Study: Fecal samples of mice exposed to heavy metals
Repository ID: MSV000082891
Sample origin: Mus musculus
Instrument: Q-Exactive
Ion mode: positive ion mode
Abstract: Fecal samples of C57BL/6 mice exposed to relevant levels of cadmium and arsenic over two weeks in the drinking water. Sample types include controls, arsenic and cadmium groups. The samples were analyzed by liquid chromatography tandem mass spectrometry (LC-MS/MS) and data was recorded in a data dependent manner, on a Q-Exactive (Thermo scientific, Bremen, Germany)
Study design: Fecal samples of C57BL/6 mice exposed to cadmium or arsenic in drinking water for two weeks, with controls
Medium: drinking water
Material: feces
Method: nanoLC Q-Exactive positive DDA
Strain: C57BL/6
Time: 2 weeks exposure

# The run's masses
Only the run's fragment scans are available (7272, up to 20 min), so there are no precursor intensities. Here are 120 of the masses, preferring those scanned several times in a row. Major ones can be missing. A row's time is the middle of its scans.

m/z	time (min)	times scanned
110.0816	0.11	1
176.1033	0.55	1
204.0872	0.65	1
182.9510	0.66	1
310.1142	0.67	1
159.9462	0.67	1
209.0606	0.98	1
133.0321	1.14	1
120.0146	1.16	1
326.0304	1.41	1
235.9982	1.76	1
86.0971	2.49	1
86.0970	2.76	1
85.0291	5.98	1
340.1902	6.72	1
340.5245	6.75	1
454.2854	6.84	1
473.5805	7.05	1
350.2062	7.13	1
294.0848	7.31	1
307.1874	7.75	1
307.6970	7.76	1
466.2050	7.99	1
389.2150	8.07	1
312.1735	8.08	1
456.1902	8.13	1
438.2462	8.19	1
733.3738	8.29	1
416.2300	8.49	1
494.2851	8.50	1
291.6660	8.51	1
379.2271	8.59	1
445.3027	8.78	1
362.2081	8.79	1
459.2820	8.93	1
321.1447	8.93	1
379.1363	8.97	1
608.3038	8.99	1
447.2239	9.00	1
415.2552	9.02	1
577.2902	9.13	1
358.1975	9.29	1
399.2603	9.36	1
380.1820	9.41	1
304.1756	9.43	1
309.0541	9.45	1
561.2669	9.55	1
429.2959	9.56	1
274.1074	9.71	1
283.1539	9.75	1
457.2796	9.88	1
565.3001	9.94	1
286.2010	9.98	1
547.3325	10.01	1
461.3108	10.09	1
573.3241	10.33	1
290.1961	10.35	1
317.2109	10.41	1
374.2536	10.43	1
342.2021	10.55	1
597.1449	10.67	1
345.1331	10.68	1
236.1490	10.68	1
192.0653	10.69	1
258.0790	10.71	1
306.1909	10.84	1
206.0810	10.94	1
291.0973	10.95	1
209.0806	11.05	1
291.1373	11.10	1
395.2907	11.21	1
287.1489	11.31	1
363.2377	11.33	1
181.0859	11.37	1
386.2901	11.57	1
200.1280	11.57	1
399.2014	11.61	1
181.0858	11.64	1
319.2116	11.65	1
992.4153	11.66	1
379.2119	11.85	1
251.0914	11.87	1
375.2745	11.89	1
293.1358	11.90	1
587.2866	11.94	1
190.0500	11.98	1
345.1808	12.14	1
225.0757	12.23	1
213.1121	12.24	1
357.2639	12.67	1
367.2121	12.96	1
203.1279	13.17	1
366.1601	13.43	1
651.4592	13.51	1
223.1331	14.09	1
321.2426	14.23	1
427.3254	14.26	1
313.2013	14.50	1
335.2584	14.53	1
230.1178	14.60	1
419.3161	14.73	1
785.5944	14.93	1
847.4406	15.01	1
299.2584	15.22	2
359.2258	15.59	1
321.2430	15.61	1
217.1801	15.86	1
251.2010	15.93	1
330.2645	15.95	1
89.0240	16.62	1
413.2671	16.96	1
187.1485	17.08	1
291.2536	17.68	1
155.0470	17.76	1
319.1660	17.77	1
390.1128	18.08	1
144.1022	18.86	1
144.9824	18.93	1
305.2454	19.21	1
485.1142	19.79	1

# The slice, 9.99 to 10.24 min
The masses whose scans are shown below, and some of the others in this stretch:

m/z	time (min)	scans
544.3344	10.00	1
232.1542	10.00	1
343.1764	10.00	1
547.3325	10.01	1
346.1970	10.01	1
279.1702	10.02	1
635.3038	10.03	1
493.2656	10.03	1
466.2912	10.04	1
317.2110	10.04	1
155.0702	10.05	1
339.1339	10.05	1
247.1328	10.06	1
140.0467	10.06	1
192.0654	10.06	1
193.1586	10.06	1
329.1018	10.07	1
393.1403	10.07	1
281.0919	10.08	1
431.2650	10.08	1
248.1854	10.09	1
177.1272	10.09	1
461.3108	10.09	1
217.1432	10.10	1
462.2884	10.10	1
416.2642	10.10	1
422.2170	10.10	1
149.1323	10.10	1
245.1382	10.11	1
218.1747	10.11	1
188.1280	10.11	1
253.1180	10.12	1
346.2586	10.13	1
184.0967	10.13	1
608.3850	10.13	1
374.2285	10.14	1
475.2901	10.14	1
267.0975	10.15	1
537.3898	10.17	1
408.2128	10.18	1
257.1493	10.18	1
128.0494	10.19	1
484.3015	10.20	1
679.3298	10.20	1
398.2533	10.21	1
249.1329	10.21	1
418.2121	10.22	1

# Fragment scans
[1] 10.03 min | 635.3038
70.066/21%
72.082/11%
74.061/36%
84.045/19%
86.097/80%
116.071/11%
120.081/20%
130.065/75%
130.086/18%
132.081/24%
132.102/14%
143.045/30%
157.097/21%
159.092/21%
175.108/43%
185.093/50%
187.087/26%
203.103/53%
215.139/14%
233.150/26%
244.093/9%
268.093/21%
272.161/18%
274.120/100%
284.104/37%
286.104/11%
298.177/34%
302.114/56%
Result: Ion formula probably C29H43N6O10+. Confidence 0.59.
Chance of each structure for C29H42N6O10 [M+H]+: 0.05 CCC(C)C(NC(=O)C(CCO)NC(=O)C(NC(=O)C(CC(=O)O)NC(=O)C(N)Cc1c[nH]c2ccccc12)C(C)O)C(=O)O (in silico) | 0.05 CC(C)CC(NC(=O)C(N)Cc1c[nH]c2ccccc12)C(=O)NC(CCC(=O)O)C(=O)NC(CO)C(=O)NC(C(=O)O)C(C)O | 0.03 CC(C)CC(NC(=O)C(NC(=O)C(CC(=O)O)NC(=O)C(N)Cc1c[nH]c2ccccc12)C(C)O)C(=O)NC(C(=O)O)C(C)O (in silico) | 0.87 something else
Peak formulas, by exact mass: 70.066: C4H8N+ | 72.082: C4H10N+ | 74.061: C3H8NO+ | 84.045: C4H6NO+ | 86.097: C5H12N+ | 116.071: C5H10NO2+ | 120.081: C8H10N+ | 130.065: C9H8N+ | 130.086: C6H12NO2+ | 132.081: C9H10N+ | 132.102: C6H14NO2+ | 143.045: C5H7N2O3+ | 157.097: C7H13N2O2+ | 159.092: C10H11N2+ | 175.108: C7H15N2O3+ | 185.093: C8H13N2O3+ | 187.087: C11H11N2O+ | 203.103: C8H15N2O4+ | 215.139: C10H19N2O3+ | 233.150: C10H21N2O4+ | 244.093: C9H14N3O5+ | 268.093: C11H14N3O5+ | 272.161: C12H22N3O4+ | 274.120: C14H16N3O3+ | 284.104: C15H14N3O3+ | 286.104: C11H16N3O6+ | 298.177: C14H24N3O4+ | 302.114: C15H16N3O4+

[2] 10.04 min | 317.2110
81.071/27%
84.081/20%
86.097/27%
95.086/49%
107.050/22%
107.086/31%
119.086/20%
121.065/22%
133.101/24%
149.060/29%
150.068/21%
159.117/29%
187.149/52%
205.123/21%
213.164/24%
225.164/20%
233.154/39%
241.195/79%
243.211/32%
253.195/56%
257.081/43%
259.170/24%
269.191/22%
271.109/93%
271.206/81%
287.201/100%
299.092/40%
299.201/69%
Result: Losses from the precursor: H2O to 299.201, CH2O to 287.201, CH2O2 to 271.206, CH2O2 + H2O to 253.195. By mass alone: 159.117 C12H15+, 133.101 C10H13+, 119.086 C9H11+, 107.086 C8H11+, 107.050 C7H7O+, 95.086 C7H11+, 86.097 C5H12N+, 84.081 C5H10N+, 81.071 C6H9+.

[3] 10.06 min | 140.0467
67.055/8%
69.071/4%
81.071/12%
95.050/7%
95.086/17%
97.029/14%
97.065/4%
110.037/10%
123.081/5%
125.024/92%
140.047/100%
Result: Losses from the precursor: CH2O to 110.037. By mass alone: 97.029 C5H5O2+, 95.050 C6H7O+, 67.055 C5H7+.

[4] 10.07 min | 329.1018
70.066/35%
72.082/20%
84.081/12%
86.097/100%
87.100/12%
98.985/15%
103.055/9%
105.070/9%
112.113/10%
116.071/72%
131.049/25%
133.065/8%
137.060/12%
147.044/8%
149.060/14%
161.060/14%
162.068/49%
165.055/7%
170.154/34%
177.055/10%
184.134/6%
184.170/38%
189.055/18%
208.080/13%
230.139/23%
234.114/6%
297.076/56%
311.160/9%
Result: Losses from the precursor: CH4O to 297.076. By mass alone: 116.071 C5H10NO2+, 112.113 C7H14N+, 105.070 C8H9+, 103.055 C8H7+, 86.097 C5H12N+, 84.081 C5H10N+, 72.082 C4H10N+, 70.066 C4H8N+.

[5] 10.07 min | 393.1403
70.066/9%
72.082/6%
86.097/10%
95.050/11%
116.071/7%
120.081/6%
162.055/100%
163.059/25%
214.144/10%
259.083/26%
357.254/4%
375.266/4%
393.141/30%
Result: Likely formula C17H20N4O7 ([M+H]+, ion C17H21N4O7+). Confidence 0.73. Likely class: Pteridines and derivatives. A better scan would help confirm this.
Peak formulas, by exact mass: 70.066: C4H8N+ | 72.082: C4H10N+ | 86.097: C5H12N+ | 95.050: C6H7O+ | 116.071: C5H10NO2+ | 120.081: C8H10N+ | 162.055: C9H8NO2+ | 393.141: C17H21N4O7+ (precursor)

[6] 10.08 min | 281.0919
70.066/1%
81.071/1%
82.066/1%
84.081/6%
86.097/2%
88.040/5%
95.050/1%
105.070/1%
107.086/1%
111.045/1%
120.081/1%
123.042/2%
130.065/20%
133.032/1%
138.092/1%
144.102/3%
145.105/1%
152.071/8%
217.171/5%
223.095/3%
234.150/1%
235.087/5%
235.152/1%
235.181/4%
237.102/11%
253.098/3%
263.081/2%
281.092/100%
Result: Formula candidates: C16H13N2O3+, score 0.89. Top candidate: [M+H]+ of C16H12N2O3. Assuming C16H13N2O3+: assigned ions: 253.098 C15H13N2O2+, 237.102 C15H13N2O+, 235.087 C15H11N2O+, 130.065 C9H8N+, 111.045 C6H7O2+, 105.070 C8H9+, 95.050 C6H7O+, 88.040 C3H6NO2+. Losses from the precursor: H2O to 263.081, CO to 253.098, CO2 to 237.102, CH2O2 to 235.087.

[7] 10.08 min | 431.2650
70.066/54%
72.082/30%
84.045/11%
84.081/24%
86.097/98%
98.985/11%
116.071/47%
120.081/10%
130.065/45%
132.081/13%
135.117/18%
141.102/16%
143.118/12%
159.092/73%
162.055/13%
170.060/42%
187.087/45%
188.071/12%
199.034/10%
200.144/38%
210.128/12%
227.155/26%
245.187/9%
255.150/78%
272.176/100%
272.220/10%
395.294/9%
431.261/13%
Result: Tentatively CCC(C)C(NC(=O)C(N)Cc1c[nH]c2ccccc12)C(=O)NC(CC(C)C)C(=O)O or a related isomer (C23H34N4O4, [M+H]+). Confidence 0.52.
Chance of each structure for C23H34N4O4 [M+H]+: 0.12 CCC(C)C(NC(=O)C(N)Cc1c[nH]c2ccccc12)C(=O)NC(CC(C)C)C(=O)O | 0.11 CCC(C)C(NC(=O)C(CC(C)C)NC(=O)C(N)Cc1c[nH]c2ccccc12)C(=O)O | 0.09 CCC(C)C(NC(=O)C(NC(=O)C(N)Cc1c[nH]c2ccccc12)C(C)CC)C(=O)O | 0.09 CC(C)CC(NC(=O)C(CC(C)C)NC(=O)C(N)Cc1c[nH]c2ccccc12)C(=O)O | 0.59 something else
Peak formulas, by exact mass: 70.066: C4H8N+ | 72.082: C4H10N+ | 84.045: C4H6NO+ | 84.081: C5H10N+ | 86.097: C5H12N+ | 116.071: C5H10NO2+ | 120.081: C8H10N+ | 130.065: C9H8N+ | 132.081: C9H10N+ | 135.117: C10H15+ | 141.102: C7H13N2O+ | 143.118: C7H15N2O+ | 159.092: C10H11N2+ | 162.055: C9H8NO2+ | 170.060: C11H8NO+ | 187.087: C11H11N2O+ | 188.071: C11H10NO2+ | 200.144: C14H18N+ | 210.128: C15H16N+ | 227.155: C15H19N2+ | 245.187: C12H25N2O3+ | 255.150: C16H19N2O+ | 272.176: C16H22N3O+

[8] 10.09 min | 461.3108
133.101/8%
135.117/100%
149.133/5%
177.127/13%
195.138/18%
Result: Ion formula probably C24H45O8+. Confidence 0.72.
Peak formulas, by exact mass: 133.101: C10H13+ | 135.117: C10H15+ | 149.133: C11H17+ | 177.127: C12H17O+ | 195.138: C12H19O2+

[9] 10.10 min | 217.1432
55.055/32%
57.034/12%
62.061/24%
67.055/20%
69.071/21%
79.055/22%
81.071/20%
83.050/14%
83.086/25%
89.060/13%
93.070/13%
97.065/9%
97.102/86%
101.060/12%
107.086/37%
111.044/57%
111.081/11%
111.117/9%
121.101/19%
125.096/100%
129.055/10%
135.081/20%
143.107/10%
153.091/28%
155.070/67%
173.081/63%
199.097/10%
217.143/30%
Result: Tentatively 10-Methoxy-10-oxodecanoic acid, COC(=O)CCCCCCCCC(=O)O or a related isomer (C11H20O4, [M+H]+). Confidence 0.52.
Peak formulas, by exact mass: 55.055: C4H7+ | 57.034: C3H5O+ | 67.055: C5H7+ | 69.071: C5H9+ | 79.055: C6H7+ | 81.071: C6H9+ | 83.050: C5H7O+ | 83.086: C6H11+ | 89.060: C4H9O2+ | 93.070: C7H9+ | 97.065: C6H9O+ | 97.102: C7H13+ | 101.060: C5H9O2+ | 107.086: C8H11+ | 111.044: C6H7O2+ | 111.081: C7H11O+ | 111.117: C8H15+ | 121.101: C9H13+ | 125.096: C8H13O+ loss of C3H8O3 | 129.055: C6H9O3+ loss of C5H12O | 135.081: C9H11O+ | 143.107: C8H15O2+ loss of C3H6O2 | 153.091: C9H13O2+ | 155.070: C8H11O3+ | 173.081: C8H13O4+ loss of C3H8 | 217.143: C11H21O4+ (precursor)

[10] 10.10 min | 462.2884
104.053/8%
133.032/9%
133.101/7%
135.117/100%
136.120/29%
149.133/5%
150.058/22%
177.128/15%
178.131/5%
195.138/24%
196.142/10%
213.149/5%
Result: Ion formula probably C23H44NO6S+. A better scan would help confirm this. Confidence 0.70.
Peak formulas, by exact mass: 104.053: C4H10NS+ | 133.032: C5H9O2S+ | 133.101: C10H13+ | 135.117: C10H15+ | 149.133: C11H17+ | 150.058: C5H12NO2S+ | 177.128: C12H17O+ | 195.138: C12H19O2+ | 213.149: C12H21O3+

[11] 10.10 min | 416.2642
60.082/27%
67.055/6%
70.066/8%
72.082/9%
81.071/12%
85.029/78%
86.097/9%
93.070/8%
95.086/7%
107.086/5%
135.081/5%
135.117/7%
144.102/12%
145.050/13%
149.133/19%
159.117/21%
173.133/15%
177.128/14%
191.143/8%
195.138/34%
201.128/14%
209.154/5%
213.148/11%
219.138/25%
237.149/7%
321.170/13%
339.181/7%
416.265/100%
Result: Likely formula C21H37NO7 ([M+H]+, ion C21H38NO7+). Confidence 0.96. Likely class: Fatty Acyls.
Peak formulas, by exact mass: 60.082: C3H10N+ | 67.055: C5H7+ | 70.066: C4H8N+ | 72.082: C4H10N+ | 81.071: C6H9+ | 85.029: C4H5O2+ | 86.097: C5H12N+ | 93.070: C7H9+ | 95.086: C7H11+ | 107.086: C8H11+ | 135.081: C9H11O+ | 135.117: C10H15+ | 144.102: C7H14NO2+ | 145.050: C6H9O4+ | 149.133: C11H17+ | 159.117: C12H15+ | 173.133: C13H17+ | 177.128: C12H17O+ | 191.143: C13H19O+ | 195.138: C12H19O2+ | 201.128: C14H17O+ | 209.154: C13H21O2+ | 213.148: C12H21O3+ | 219.138: C14H19O2+ | 237.149: C14H21O3+ | 321.170: C18H25O5+ | 339.181: C18H27O6+ | 416.265: C21H38NO7+ (precursor)

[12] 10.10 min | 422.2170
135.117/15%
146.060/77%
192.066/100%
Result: Formula candidates: C22H32NO7+, score 0.73. Assuming C22H32NO7+: assigned ions: 192.066 C10H10NO3+, 135.117 C10H15+.

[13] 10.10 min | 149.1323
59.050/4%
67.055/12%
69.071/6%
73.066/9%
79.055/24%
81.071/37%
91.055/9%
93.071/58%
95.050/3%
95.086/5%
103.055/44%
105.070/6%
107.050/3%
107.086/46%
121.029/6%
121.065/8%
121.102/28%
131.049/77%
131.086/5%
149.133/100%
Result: The ion is C11H17+. Confidence 1.00.
Peak formulas, by exact mass: 67.055: C5H7+ loss of C6H10 | 69.071: C5H9+ loss of C6H8 | 79.055: C6H7+ loss of C5H10 | 81.071: C6H9+ loss of C5H8 | 91.055: C7H7+ loss of C4H10 | 93.071: C7H9+ loss of C4H8 | 95.086: C7H11+ loss of C4H6 | 105.070: C8H9+ loss of C3H8 | 107.086: C8H11+ loss of C3H6 | 121.102: C9H13+ loss of C2H4 | 149.133: C11H17+ (precursor)

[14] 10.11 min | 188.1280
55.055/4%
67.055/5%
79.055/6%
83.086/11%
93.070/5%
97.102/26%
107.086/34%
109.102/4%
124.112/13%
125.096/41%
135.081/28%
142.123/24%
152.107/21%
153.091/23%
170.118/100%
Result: Tentatively 9-amino-9-oxononanoic acid, NC(=O)CCCCCCCC(=O)O (C9H17NO3, [M+H]+). Confidence 0.53. Likely class: Fatty Acyls.
Chance of each structure for C9H17NO3 [M+H]+: 0.53 9-amino-9-oxononanoic acid, NC(=O)CCCCCCCC(=O)O | 0.07 8-amino-7-oxononanoic acid, CC(N)C(=O)CCCCCC(=O)O | 0.05 8-amino-2-methyl-8-oxooctanoic acid, CC(CCCCCC(N)=O)C(=O)O | 0.35 something else
Peak formulas, by exact mass: 55.055: C4H7+ | 67.055: C5H7+ | 79.055: C6H7+ | 83.086: C6H11+ | 93.070: C7H9+ | 97.102: C7H13+ loss of C2H5NO3 | 107.086: C8H11+ | 109.102: C8H13+ loss of CH5NO3 | 124.112: C8H14N+ loss of CH2O2 + H2O | 125.096: C8H13O+ loss of CH5NO2 | 135.081: C9H11O+ loss of 2 H2O + NH3 | 142.123: C8H16NO+ loss of CH2O2 | 152.107: C9H14NO+ loss of 2 H2O | 153.091: C9H13O2+ loss of H2O + NH3 | 170.118: C9H16NO2+ loss of H2O

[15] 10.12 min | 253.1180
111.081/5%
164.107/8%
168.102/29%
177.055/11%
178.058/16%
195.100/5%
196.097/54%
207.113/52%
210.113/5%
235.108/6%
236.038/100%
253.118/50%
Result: Ion formula probably C12H17N2O4+. A better scan would help confirm this. Confidence 0.73.
Peak formulas, by exact mass: 111.081: C7H11O+ | 164.107: C10H14NO+ loss of C2H3NO3 | 168.102: C9H14NO2+ loss of C3H3NO2 | 177.055: C10H9O3+ loss of C2H8N2O | 196.097: C10H14NO3+ loss of C2H3NO | 207.113: C11H15N2O2+ loss of CH2O2 | 210.113: C11H16NO3+ loss of HNCO | 235.108: C12H15N2O3+ loss of H2O | 253.118: C12H17N2O4+ (precursor)

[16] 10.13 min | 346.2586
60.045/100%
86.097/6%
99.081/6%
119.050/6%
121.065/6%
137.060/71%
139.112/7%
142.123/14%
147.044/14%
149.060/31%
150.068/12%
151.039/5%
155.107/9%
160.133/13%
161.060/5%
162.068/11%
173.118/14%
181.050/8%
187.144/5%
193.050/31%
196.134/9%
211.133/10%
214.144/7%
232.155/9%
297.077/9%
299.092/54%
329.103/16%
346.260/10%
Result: Ion formula probably C18H36NO5+. A better scan would help confirm this. Confidence 0.66.
Peak formulas, by exact mass: 60.045: C2H6NO+ | 86.097: C5H12N+ | 99.081: C6H11O+ | 119.050: C8H7O+ | 121.065: C8H9O+ | 137.060: C8H9O2+ | 139.112: C9H15O+ | 142.123: C8H16NO+ | 147.044: C9H7O2+ | 149.060: C9H9O2+ | 150.068: C9H10O2+• | 151.039: C8H7O3+ | 155.107: C9H15O2+ | 160.133: C8H18NO2+ | 161.060: C10H9O2+ | 162.068: C10H10O2+• | 173.118: C9H17O3+ | 214.144: C11H20NO3+ | 232.155: C11H22NO4+ | 346.260: C18H36NO5+ (precursor)

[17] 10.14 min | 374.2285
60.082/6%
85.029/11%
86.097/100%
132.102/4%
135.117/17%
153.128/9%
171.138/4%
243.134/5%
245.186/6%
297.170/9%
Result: Ion formula probably C17H32N3O6+. Confidence 0.61.
Chance of each structure for C17H31N3O6 [M+H]+: 0.14 Ile-Ile-Glu, CCC(C)C(N)C(=O)NC(C(=O)NC(CCC(=O)O)C(=O)O)C(C)CC | 0.08 Ile-Leu-Glu, CCC(C)C(N)C(=O)NC(CC(C)C)C(=O)NC(CCC(=O)O)C(=O)O | 0.07 Leu-Glu-Ile, CCC(C)C(NC(=O)C(CCC(=O)O)NC(=O)C(N)CC(C)C)C(=O)O | 0.06 Leu-Ile-Glu, CCC(C)C(NC(=O)C(N)CC(C)C)C(=O)NC(CCC(=O)O)C(=O)O | 0.06 Leu-Leu-Glu, CC(C)CC(N)C(=O)NC(CC(C)C)C(=O)NC(CCC(=O)O)C(=O)O | 0.59 something else
Peak formulas, by exact mass: 60.082: C3H10N+ | 85.029: C4H5O2+ | 86.097: C5H12N+ | 132.102: C6H14NO2+ | 135.117: C10H15+ | 153.128: C10H17O+ | 171.138: C10H19O2+ | 243.134: C11H19N2O4+ | 245.186: C12H25N2O3+ | 297.170: C16H25O5+ loss of CH7N3O

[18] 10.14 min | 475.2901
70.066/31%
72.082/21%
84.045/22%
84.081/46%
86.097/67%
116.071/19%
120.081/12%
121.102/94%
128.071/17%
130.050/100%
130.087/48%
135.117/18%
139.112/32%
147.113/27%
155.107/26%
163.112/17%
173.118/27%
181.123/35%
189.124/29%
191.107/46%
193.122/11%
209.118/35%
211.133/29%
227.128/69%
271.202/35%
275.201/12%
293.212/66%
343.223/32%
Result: By mass alone: 147.113 C6H15N2O2+, 135.117 C10H15+, 130.050 C5H8NO3+, 121.102 C9H13+, 120.081 C8H10N+, 116.071 C5H10NO2+, 86.097 C5H12N+, 84.081 C5H10N+, 84.045 C4H6NO+, 72.082 C4H10N+, 70.066 C4H8N+.

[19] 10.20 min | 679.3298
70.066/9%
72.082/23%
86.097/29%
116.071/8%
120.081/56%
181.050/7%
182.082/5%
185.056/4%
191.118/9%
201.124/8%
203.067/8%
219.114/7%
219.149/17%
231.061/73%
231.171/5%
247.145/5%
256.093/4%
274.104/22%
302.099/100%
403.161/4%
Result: By mass alone: 120.081 C8H10N+, 116.071 C5H10NO2+, 86.097 C5H12N+, 72.082 C4H10N+, 70.066 C4H8N+.

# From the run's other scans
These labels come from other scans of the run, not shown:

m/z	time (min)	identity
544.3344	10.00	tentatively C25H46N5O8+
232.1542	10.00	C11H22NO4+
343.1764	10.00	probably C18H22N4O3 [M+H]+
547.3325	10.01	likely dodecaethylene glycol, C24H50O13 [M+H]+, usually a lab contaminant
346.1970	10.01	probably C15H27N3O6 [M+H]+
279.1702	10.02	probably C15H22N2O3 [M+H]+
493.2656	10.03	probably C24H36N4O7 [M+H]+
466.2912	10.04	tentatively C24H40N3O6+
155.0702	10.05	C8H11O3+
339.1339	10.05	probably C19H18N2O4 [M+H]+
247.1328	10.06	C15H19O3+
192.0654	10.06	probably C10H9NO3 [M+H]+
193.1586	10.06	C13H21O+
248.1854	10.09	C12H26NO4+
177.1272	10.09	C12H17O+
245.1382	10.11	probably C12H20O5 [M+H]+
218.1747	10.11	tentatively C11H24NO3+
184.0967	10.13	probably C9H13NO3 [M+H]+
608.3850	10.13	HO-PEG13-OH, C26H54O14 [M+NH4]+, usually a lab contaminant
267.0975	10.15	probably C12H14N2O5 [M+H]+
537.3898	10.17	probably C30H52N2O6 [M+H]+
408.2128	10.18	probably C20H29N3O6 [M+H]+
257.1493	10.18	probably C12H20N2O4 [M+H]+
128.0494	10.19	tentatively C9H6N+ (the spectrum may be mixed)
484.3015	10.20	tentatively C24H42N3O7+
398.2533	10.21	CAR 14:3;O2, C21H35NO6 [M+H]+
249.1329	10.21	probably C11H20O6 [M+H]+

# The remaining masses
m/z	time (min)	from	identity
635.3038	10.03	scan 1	tentatively C29H43N6O10+
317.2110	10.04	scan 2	no label
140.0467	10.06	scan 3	no label
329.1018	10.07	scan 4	no label
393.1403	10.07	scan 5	probably C17H20N4O7 [M+H]+
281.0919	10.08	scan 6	no label
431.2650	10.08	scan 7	tentatively CCC(C)C(NC(=O)C(N)Cc1c[nH]c2ccccc12)C(=O)NC(CC(C)C)C(=O)O or an isomer, C23H34N4O4 [M+H]+
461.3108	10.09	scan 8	tentatively C24H45O8+
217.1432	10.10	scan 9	tentatively 10-Methoxy-10-oxodecanoic acid or an isomer, C11H20O4 [M+H]+, usually a lab contaminant
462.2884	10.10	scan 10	tentatively C23H44NO6S+
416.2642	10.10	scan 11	probably C21H37NO7 [M+H]+
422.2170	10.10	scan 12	no label
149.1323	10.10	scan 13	C11H17+
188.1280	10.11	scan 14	tentatively 9-amino-9-oxononanoic acid, C9H17NO3 [M+H]+
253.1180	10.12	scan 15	tentatively C12H17N2O4+
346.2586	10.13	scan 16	tentatively C18H36NO5+
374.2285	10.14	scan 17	tentatively C17H32N3O6+
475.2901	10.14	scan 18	no label
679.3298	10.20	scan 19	no label
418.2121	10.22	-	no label